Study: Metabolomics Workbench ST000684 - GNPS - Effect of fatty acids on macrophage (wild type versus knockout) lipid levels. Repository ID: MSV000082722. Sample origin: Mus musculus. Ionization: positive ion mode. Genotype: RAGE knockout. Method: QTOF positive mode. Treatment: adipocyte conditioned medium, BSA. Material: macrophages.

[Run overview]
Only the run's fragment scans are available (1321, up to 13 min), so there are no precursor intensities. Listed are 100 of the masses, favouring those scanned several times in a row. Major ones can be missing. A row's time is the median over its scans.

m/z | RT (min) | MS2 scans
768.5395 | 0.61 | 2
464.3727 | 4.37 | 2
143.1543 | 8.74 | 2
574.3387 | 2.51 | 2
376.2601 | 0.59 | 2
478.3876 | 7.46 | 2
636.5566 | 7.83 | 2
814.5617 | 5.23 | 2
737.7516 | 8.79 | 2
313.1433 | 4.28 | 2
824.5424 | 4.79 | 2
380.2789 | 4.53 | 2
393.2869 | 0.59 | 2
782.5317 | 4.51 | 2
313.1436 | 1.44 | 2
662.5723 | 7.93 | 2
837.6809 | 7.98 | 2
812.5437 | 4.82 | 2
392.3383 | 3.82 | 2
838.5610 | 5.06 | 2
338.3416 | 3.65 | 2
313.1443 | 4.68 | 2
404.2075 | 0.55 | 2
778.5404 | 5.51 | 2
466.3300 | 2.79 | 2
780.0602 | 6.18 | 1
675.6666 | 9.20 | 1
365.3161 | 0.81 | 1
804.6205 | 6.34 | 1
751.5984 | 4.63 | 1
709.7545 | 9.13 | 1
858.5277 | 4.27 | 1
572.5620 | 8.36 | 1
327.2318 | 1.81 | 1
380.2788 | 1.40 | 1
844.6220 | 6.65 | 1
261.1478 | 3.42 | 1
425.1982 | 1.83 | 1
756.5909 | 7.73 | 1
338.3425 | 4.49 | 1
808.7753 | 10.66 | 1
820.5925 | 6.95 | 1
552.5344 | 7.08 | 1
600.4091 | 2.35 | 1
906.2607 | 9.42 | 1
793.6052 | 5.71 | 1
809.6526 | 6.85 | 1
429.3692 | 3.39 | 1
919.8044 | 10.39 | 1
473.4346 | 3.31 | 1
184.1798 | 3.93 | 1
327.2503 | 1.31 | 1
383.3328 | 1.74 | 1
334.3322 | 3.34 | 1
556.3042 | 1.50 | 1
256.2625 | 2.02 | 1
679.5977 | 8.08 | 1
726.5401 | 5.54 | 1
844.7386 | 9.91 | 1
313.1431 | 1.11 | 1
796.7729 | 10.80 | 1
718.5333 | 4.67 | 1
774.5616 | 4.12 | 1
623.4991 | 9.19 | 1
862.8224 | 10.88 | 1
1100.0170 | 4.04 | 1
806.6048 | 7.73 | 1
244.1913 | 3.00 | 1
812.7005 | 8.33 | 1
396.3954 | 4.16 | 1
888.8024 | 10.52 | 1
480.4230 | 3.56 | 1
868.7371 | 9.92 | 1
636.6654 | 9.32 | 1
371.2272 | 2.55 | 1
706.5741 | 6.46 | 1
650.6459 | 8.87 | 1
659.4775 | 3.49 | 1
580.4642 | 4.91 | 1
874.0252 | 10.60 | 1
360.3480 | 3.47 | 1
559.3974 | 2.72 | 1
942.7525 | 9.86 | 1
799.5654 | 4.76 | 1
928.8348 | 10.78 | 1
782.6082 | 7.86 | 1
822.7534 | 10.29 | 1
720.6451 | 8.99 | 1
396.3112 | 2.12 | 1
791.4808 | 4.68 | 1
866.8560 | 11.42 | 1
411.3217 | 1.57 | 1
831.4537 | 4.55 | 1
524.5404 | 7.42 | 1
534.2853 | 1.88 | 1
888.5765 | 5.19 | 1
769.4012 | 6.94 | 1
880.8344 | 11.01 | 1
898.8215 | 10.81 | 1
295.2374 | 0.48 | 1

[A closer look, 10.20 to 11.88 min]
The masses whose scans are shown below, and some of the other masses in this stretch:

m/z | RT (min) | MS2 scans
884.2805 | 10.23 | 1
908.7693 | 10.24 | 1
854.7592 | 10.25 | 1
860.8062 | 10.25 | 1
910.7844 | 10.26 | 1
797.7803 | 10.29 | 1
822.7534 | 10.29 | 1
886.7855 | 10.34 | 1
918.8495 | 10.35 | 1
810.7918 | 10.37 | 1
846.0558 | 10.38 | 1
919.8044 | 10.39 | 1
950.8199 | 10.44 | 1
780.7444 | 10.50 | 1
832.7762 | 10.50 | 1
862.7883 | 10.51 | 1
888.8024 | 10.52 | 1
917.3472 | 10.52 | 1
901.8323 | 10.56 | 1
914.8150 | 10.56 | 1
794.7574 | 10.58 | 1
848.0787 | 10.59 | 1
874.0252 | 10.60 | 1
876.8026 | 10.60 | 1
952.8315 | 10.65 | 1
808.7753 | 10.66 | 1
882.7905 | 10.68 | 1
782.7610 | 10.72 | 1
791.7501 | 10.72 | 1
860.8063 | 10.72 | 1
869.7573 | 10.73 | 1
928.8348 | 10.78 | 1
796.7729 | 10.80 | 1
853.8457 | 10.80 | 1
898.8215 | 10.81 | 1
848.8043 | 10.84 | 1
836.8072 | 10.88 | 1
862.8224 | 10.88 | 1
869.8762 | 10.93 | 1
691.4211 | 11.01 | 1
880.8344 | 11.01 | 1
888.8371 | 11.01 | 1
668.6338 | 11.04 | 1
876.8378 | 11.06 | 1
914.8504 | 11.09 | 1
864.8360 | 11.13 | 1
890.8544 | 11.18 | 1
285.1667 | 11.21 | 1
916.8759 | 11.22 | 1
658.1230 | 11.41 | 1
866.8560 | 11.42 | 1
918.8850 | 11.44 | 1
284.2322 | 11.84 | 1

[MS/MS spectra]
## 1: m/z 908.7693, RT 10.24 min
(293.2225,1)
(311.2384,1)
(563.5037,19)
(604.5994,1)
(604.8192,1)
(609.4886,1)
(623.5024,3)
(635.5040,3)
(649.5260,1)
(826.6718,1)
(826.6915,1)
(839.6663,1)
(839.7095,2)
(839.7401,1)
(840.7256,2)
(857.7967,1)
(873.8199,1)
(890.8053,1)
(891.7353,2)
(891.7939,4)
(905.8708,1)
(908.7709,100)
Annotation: triacylglycerol; TG 55:7; C58H98O6; [M+NH4]+.
Peaks: 908.7709 C58H102NO6+ precursor; 840.7256 C57H94NO3+; 839.7095 C54H95O6+ (loss of C4H7N); 826.6915 C52H92NO6+ (loss of C6H10); 635.5040 C42H67O4+; 623.5024 C41H67O4+; 609.4886 C40H65O4+; 604.5994 C40H78NO2+; 563.5037 C36H67O4+; 311.2384 C22H31O+

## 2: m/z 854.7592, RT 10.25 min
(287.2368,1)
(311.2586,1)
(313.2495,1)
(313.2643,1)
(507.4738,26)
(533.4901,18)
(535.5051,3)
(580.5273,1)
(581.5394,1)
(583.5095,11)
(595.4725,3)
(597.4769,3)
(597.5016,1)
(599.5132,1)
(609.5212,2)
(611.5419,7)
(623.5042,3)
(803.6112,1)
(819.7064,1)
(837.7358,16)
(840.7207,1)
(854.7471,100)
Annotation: C55H100NO5+; most likely C55H96O5 as [M+NH4]+. No structure assigned. Likely class: Glycerolipids.
Peaks: 837.7358 C55H97O5+ (loss of NH3); 611.5419 C41H71O3+; 609.5212 C41H69O3+; 583.5095 C39H67O3+; 535.5051 C35H67O3+; 533.4901 C35H65O3+; 507.4738 C33H63O3+

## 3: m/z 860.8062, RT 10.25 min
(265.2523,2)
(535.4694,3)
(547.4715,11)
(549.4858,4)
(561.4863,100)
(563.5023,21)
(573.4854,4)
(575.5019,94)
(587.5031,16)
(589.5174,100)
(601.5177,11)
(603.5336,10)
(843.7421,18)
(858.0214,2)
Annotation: Ion formula probably C55H106NO5+.
Peaks: 603.5336 C39H71O4+; 589.5174 C38H69O4+; 575.5019 C37H67O4+; 563.5023 C36H67O4+; 561.4863 C36H65O4+; 549.4858 C35H65O4+; 547.4715 C35H63O4+

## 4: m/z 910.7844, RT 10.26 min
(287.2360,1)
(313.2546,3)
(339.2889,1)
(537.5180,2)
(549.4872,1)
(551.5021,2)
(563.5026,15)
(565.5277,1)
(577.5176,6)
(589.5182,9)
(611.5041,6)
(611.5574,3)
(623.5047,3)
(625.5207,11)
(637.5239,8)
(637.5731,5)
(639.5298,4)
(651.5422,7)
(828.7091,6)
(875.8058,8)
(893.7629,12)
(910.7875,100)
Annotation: Ion formula C58H104NO6+; adduct and structure open. Likely class: Glycerolipids.
Peaks: 910.7875 C58H104NO6+ precursor; 893.7629 C58H101O6+ (loss of NH3); 828.7091 C52H94NO6+ (loss of C6H10); 651.5422 C39H73NO6+•; 637.5731 C40H77O5+; 637.5239 C38H71NO6+•; 625.5207 C41H69O4+; 623.5047 C41H67O4+; 611.5574 C38H75O5+; 611.5041 C40H67O4+; 589.5182 C38H69O4+; 577.5176 C37H69O4+; 563.5026 C36H67O4+; 551.5021 C35H67O4+; 549.4872 C35H65O4+; 339.2889 C21H39O3+; 313.2546 C22H33O+; 287.2360 C20H31O+

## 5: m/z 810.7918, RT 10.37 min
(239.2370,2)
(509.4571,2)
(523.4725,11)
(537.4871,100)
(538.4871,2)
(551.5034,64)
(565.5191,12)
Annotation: Ion formula probably C51H104NO5+. A better scan would help confirm this. Some main peaks are unassigned, so the spectrum may be mixed.

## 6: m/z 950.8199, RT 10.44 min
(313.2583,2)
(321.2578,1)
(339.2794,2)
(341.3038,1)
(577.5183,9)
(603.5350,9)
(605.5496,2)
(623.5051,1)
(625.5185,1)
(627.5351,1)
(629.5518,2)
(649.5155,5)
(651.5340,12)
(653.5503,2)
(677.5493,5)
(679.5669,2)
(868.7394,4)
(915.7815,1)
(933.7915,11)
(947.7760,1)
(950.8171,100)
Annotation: Ion formula C61H108NO6+; adduct and structure open.
Peaks: 950.8171 C61H108NO6+ precursor; 933.7915 C61H105O6+ (loss of NH3); 915.7815 C61H103O5+ (loss of H2O + NH3); 868.7394 C55H98NO6+ (loss of C6H10); 679.5669 C45H75O4+; 677.5493 C45H73O4+; 653.5503 C43H73O4+; 651.5340 C43H71O4+; 649.5155 C43H69O4+; 629.5518 C41H73O4+; 627.5351 C41H71O4+; 625.5185 C41H69O4+; 623.5051 C41H67O4+; 605.5496 C39H73O4+; 603.5350 C39H71O4+; 577.5183 C37H69O4+; 341.3038 C21H41O3+; 321.2578 C24H33+

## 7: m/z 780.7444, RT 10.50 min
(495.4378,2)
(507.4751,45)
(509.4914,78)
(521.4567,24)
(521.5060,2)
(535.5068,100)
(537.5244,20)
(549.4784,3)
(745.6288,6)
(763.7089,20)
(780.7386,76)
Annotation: C49H98NO5+; most likely C49H94O5 as [M+NH4]+. No structure assigned.
Peaks: 780.7386 C49H98NO5+ precursor; 537.5244 C35H69O3+; 535.5068 C35H67O3+; 509.4914 C33H65O3+; 507.4751 C33H63O3+

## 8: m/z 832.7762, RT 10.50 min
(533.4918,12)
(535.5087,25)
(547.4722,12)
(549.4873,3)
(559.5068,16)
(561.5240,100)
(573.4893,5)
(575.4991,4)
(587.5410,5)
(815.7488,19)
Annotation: Ion formula probably C53H102NO5+.
Peaks: 815.7488 C53H99O5+ (loss of NH3); 587.5410 C39H71O3+; 561.5240 C37H69O3+; 559.5068 C37H67O3+; 547.4722 C35H63O4+; 535.5087 C35H67O3+; 533.4918 C35H65O3+

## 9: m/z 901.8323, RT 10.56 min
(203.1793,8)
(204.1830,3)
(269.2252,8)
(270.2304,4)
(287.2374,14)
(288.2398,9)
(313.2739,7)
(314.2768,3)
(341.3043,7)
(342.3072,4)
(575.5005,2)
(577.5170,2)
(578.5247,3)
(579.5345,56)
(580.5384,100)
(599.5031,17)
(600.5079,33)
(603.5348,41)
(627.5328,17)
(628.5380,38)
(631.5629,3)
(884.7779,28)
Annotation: Ion formula probably C57H109N2O5+. Another ion of the same compound would help confirm this.
Peaks: 628.5380 C41H72O4+•; 603.5348 C39H71O4+; 600.5079 C39H68O4+•; 579.5345 C37H71O4+; 341.3043 C21H41O3+; 313.2739 C19H37O3+; 287.2374 C20H31O+; 269.2252 C20H29+; 203.1793 C15H23+

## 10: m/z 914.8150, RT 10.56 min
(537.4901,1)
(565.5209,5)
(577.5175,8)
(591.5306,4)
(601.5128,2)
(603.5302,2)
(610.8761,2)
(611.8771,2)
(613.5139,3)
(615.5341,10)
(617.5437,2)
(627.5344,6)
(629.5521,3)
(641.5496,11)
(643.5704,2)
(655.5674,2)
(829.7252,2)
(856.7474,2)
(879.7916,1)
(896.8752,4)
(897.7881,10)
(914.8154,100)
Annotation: Level 3: TG 55:4 | C58H104O6 | [M+NH4]+.
Peaks: 914.8154 C58H108NO6+ precursor; 897.7881 C58H105O6+ (loss of NH3); 856.7474 C55H100O6+•; 829.7252 C53H97O6+ (loss of C5H11N); 655.5674 C43H75O4+; 641.5496 C42H73O4+; 629.5521 C41H73O4+; 627.5344 C41H71O4+; 615.5341 C40H71O4+; 591.5306 C38H71O4+; 577.5175 C37H69O4+; 565.5209 C36H69O4+

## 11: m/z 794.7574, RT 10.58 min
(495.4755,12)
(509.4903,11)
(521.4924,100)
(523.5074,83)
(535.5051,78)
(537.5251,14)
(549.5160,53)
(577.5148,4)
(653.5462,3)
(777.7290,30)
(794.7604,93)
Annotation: C50H100NO5+; most likely C50H96O5 as [M+NH4]+. No structure assigned. Likely class: Glycerolipids.
Peaks: 794.7604 C50H100NO5+ precursor; 777.7290 C50H97O5+ (loss of NH3); 537.5251 C35H69O3+; 535.5051 C35H67O3+; 523.5074 C34H67O3+; 521.4924 C34H65O3+; 509.4903 C33H65O3+; 495.4755 C32H63O3+

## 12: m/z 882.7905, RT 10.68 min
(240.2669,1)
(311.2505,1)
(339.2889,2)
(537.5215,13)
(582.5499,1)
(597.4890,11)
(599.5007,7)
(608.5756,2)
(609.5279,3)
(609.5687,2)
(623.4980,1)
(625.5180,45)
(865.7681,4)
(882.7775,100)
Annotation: Ion formula C55H105NNaO5+; adduct and structure open. Another ion of the same compound would help confirm this.
Peaks: 625.5180 C39H70NaO4+; 599.5007 C37H68NaO4+; 597.4890 C37H66NaO4+; 537.5215 C35H69O3+

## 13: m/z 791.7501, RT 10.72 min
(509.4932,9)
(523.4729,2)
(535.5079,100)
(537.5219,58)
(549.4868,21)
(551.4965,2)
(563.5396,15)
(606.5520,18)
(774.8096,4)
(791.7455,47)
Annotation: C51H99O5+; most likely C51H98O5 as [M+H]+. No structure assigned.
Peaks: 791.7455 C51H99O5+ precursor; 563.5396 C37H71O3+; 549.4868 C35H65O4+; 537.5219 C35H69O3+; 535.5079 C35H67O3+; 509.4932 C33H65O3+

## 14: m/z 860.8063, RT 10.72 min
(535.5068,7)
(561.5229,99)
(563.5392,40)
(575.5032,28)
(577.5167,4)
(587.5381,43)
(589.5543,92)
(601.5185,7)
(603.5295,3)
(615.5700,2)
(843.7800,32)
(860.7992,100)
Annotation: [M+NH4]+ of C55H102O5. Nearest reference: TG O-52:3; the fit is partial.
Peaks: 860.7992 C55H106NO5+ precursor; 843.7800 C55H103O5+ (loss of NH3); 589.5543 C39H73O3+; 563.5392 C37H71O3+; 561.5229 C37H69O3+; 535.5068 C35H67O3+

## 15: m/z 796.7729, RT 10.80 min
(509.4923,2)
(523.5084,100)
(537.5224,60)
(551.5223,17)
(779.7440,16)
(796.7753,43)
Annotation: C50H102NO5+; most likely C50H98O5 as [M+NH4]+. No structure assigned.
Peaks: 796.7753 C50H102NO5+ precursor; 779.7440 C50H99O5+ (loss of NH3); 537.5224 C35H69O3+; 523.5084 C34H67O3+

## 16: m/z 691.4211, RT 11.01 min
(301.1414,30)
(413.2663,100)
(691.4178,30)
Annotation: Ion formula probably C40H60NaO8+. A better scan would help confirm this.

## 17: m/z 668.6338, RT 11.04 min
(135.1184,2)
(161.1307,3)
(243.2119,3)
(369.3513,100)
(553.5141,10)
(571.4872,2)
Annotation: Fragments are those of a cholesteryl ester. Mass fits CE 18:1, C45H78O2, as [M+NH4]+.
Peaks: 369.3513 C27H45+

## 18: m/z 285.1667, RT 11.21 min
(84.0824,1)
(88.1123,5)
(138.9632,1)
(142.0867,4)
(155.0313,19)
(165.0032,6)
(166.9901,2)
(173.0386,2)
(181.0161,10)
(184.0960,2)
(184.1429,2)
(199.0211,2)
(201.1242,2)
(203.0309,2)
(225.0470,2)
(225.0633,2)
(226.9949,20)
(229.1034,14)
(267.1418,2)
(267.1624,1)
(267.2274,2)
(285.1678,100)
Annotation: Neutral losses: C4H8 to 229.1034. Low-mass fragments fit 88.1123 C5H14N+.

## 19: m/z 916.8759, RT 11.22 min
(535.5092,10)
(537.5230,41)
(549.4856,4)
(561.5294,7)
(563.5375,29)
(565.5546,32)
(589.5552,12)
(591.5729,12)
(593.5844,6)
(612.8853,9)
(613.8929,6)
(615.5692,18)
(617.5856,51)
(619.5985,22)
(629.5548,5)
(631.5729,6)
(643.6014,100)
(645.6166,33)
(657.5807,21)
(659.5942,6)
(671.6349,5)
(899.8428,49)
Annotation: C59H114NO5+; most likely C59H110O5 as [M+NH4]+. No structure assigned. Likely class: Glycerolipids.
Peaks: 899.8428 C59H111O5+ (loss of NH3); 671.6349 C45H83O3+; 659.5942 C43H79O4+; 645.6166 C43H81O3+; 643.6014 C43H79O3+; 619.5985 C41H79O3+; 617.5856 C41H77O3+; 615.5692 C41H75O3+; 593.5844 C39H77O3+; 591.5729 C39H75O3+; 589.5552 C39H73O3+; 565.5546 C37H73O3+; 563.5375 C37H71O3+; 549.4856 C35H65O4+; 537.5230 C35H69O3+; 535.5092 C35H67O3+

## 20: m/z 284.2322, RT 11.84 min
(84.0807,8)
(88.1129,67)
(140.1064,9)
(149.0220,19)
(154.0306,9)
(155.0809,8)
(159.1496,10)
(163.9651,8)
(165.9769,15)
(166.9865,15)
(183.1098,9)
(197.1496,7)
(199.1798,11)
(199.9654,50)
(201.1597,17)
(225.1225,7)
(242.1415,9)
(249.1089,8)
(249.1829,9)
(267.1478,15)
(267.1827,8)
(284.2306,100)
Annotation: Low-mass fragments fit 159.1496 C8H19N2O+, 88.1129 C5H14N+, 84.0807 C5H10N+.

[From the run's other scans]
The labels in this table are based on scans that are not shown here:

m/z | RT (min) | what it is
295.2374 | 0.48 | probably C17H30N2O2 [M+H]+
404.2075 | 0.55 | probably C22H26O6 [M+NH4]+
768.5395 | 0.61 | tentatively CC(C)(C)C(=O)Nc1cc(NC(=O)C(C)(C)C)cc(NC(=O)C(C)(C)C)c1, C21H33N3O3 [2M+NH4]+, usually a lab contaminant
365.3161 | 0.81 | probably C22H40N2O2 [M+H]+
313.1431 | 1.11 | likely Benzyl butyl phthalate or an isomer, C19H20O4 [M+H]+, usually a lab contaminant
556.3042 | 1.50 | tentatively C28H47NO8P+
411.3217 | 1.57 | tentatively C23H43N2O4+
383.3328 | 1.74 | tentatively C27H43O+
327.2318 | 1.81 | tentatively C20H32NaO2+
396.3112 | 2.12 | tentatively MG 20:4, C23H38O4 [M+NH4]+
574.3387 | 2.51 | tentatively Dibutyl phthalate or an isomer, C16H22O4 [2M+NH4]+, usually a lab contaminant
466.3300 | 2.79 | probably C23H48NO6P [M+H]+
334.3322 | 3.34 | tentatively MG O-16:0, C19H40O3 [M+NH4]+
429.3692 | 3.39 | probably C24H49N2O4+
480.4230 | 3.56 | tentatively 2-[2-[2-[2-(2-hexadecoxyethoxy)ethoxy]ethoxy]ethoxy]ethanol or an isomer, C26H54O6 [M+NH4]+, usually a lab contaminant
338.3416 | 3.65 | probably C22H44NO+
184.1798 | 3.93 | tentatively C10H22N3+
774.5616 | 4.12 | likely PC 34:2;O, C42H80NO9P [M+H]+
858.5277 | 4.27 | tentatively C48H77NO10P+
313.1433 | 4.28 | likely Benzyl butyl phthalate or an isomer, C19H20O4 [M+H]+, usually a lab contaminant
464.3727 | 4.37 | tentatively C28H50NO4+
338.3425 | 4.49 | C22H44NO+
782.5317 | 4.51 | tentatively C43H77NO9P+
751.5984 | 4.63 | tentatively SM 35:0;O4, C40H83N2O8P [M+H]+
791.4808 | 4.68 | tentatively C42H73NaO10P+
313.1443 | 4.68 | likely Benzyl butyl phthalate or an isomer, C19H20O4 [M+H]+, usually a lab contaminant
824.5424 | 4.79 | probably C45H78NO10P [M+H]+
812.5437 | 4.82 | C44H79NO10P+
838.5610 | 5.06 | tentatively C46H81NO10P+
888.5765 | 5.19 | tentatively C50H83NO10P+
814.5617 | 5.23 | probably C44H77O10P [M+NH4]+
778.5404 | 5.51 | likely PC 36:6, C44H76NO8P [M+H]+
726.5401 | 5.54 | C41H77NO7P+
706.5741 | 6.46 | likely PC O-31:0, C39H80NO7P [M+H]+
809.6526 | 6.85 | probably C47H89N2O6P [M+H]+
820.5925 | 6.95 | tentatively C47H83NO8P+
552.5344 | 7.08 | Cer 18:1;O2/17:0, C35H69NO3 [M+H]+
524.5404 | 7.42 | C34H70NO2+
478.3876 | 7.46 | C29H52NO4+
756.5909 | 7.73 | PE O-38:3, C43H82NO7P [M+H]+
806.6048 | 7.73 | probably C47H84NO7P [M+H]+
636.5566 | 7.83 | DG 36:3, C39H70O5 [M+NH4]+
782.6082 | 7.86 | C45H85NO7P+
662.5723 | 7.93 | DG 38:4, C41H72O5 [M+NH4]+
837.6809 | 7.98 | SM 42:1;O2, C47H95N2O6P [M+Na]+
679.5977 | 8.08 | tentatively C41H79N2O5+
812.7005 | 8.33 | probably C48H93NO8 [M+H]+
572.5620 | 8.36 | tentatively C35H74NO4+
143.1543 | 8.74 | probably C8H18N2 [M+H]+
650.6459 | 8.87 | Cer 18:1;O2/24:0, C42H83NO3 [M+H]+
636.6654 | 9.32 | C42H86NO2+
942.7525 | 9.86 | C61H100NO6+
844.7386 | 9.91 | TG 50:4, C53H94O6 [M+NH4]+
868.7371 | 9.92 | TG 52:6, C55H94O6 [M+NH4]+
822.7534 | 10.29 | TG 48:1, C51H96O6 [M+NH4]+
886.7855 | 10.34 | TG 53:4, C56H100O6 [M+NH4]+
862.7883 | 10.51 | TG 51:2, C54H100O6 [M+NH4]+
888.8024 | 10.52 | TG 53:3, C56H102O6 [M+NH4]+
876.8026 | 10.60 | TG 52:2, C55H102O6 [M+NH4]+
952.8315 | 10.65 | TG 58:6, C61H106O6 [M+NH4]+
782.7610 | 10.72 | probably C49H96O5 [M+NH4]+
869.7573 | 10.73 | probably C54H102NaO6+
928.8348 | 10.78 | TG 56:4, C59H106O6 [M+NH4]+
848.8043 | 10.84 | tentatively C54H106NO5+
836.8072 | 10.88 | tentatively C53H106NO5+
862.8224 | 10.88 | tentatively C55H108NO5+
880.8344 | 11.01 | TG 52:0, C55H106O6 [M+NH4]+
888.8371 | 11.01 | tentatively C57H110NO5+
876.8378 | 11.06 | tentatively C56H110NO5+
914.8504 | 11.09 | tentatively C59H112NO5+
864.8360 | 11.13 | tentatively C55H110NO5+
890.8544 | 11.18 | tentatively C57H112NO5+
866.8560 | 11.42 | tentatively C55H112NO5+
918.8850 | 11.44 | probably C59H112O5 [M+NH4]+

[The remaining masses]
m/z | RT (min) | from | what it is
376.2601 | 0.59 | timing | probably [M+H]+ of the molecule that gives 768.5395 (C21H33N3O3), usually a lab contaminant
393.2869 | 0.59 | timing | probably [M+NH4]+ of the molecule that gives 768.5395 (C21H33N3O3), usually a lab contaminant
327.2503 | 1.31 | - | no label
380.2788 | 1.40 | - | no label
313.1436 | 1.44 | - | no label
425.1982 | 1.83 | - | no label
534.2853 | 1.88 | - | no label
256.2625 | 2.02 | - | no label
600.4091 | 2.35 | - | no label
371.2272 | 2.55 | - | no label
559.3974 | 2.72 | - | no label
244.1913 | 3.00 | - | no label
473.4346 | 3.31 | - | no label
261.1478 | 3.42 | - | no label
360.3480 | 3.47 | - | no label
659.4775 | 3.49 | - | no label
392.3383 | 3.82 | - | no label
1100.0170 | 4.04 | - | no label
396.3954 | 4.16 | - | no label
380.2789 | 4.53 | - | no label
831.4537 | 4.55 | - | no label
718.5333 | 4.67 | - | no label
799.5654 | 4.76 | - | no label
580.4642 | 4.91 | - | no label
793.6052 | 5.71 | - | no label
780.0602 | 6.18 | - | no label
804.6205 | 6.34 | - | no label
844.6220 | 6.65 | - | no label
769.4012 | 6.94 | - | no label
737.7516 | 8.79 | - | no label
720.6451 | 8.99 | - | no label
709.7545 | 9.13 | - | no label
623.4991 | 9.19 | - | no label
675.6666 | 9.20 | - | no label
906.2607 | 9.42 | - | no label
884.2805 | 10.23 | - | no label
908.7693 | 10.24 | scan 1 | TG 55:7, C58H98O6 [M+NH4]+
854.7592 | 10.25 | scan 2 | probably C55H96O5 [M+NH4]+
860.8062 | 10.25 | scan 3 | tentatively C55H106NO5+
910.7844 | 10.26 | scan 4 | C58H104NO6+
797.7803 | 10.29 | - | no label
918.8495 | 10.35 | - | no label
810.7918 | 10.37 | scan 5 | tentatively C51H104NO5+ (the spectrum may be mixed)
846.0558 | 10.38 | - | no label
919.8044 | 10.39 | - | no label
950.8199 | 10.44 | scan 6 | C61H108NO6+
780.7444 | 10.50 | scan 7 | probably C49H94O5 [M+NH4]+
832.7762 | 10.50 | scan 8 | tentatively C53H102NO5+
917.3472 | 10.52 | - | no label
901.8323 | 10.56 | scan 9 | tentatively C57H109N2O5+
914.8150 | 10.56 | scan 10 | TG 55:4, C58H104O6 [M+NH4]+
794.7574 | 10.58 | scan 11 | probably C50H96O5 [M+NH4]+
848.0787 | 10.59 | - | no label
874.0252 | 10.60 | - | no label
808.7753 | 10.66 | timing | probably [M+NH4]+ of the molecule that gives 791.7501 (C51H98O5)
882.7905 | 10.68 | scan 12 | probably C55H105NNaO5+
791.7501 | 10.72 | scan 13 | probably C51H98O5 [M+H]+
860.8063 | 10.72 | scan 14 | tentatively TG O-52:3 or an isomer, C55H102O5 [M+NH4]+
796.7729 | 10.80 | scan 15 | probably C50H98O5 [M+NH4]+
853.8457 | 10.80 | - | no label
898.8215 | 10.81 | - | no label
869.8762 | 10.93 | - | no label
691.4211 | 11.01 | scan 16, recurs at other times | tentatively C40H60NaO8+ (perhaps background, or a peak's tail)
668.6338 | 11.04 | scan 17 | CE 18:1, C45H78O2 [M+NH4]+
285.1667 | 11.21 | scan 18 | no label
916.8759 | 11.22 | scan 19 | probably C59H110O5 [M+NH4]+
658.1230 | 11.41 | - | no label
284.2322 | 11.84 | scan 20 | no label

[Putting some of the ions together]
- At 0.61 min, 3 masses probably come from one molecule, tentatively CC(C)(C)C(=O)Nc1cc(NC(=O)C(C)(C)C)cc(NC(=O)C(C)(C)C)c1 (C21H33N3O3), usually a lab contaminant: 768.5395 [2M+NH4]+, 376.2601 [M+H]+ and 393.2869 [M+NH4]+.
- At 10.72 min, 2 masses probably come from one molecule, C51H98O5: 791.7501 [M+H]+ and 808.7753 [M+NH4]+.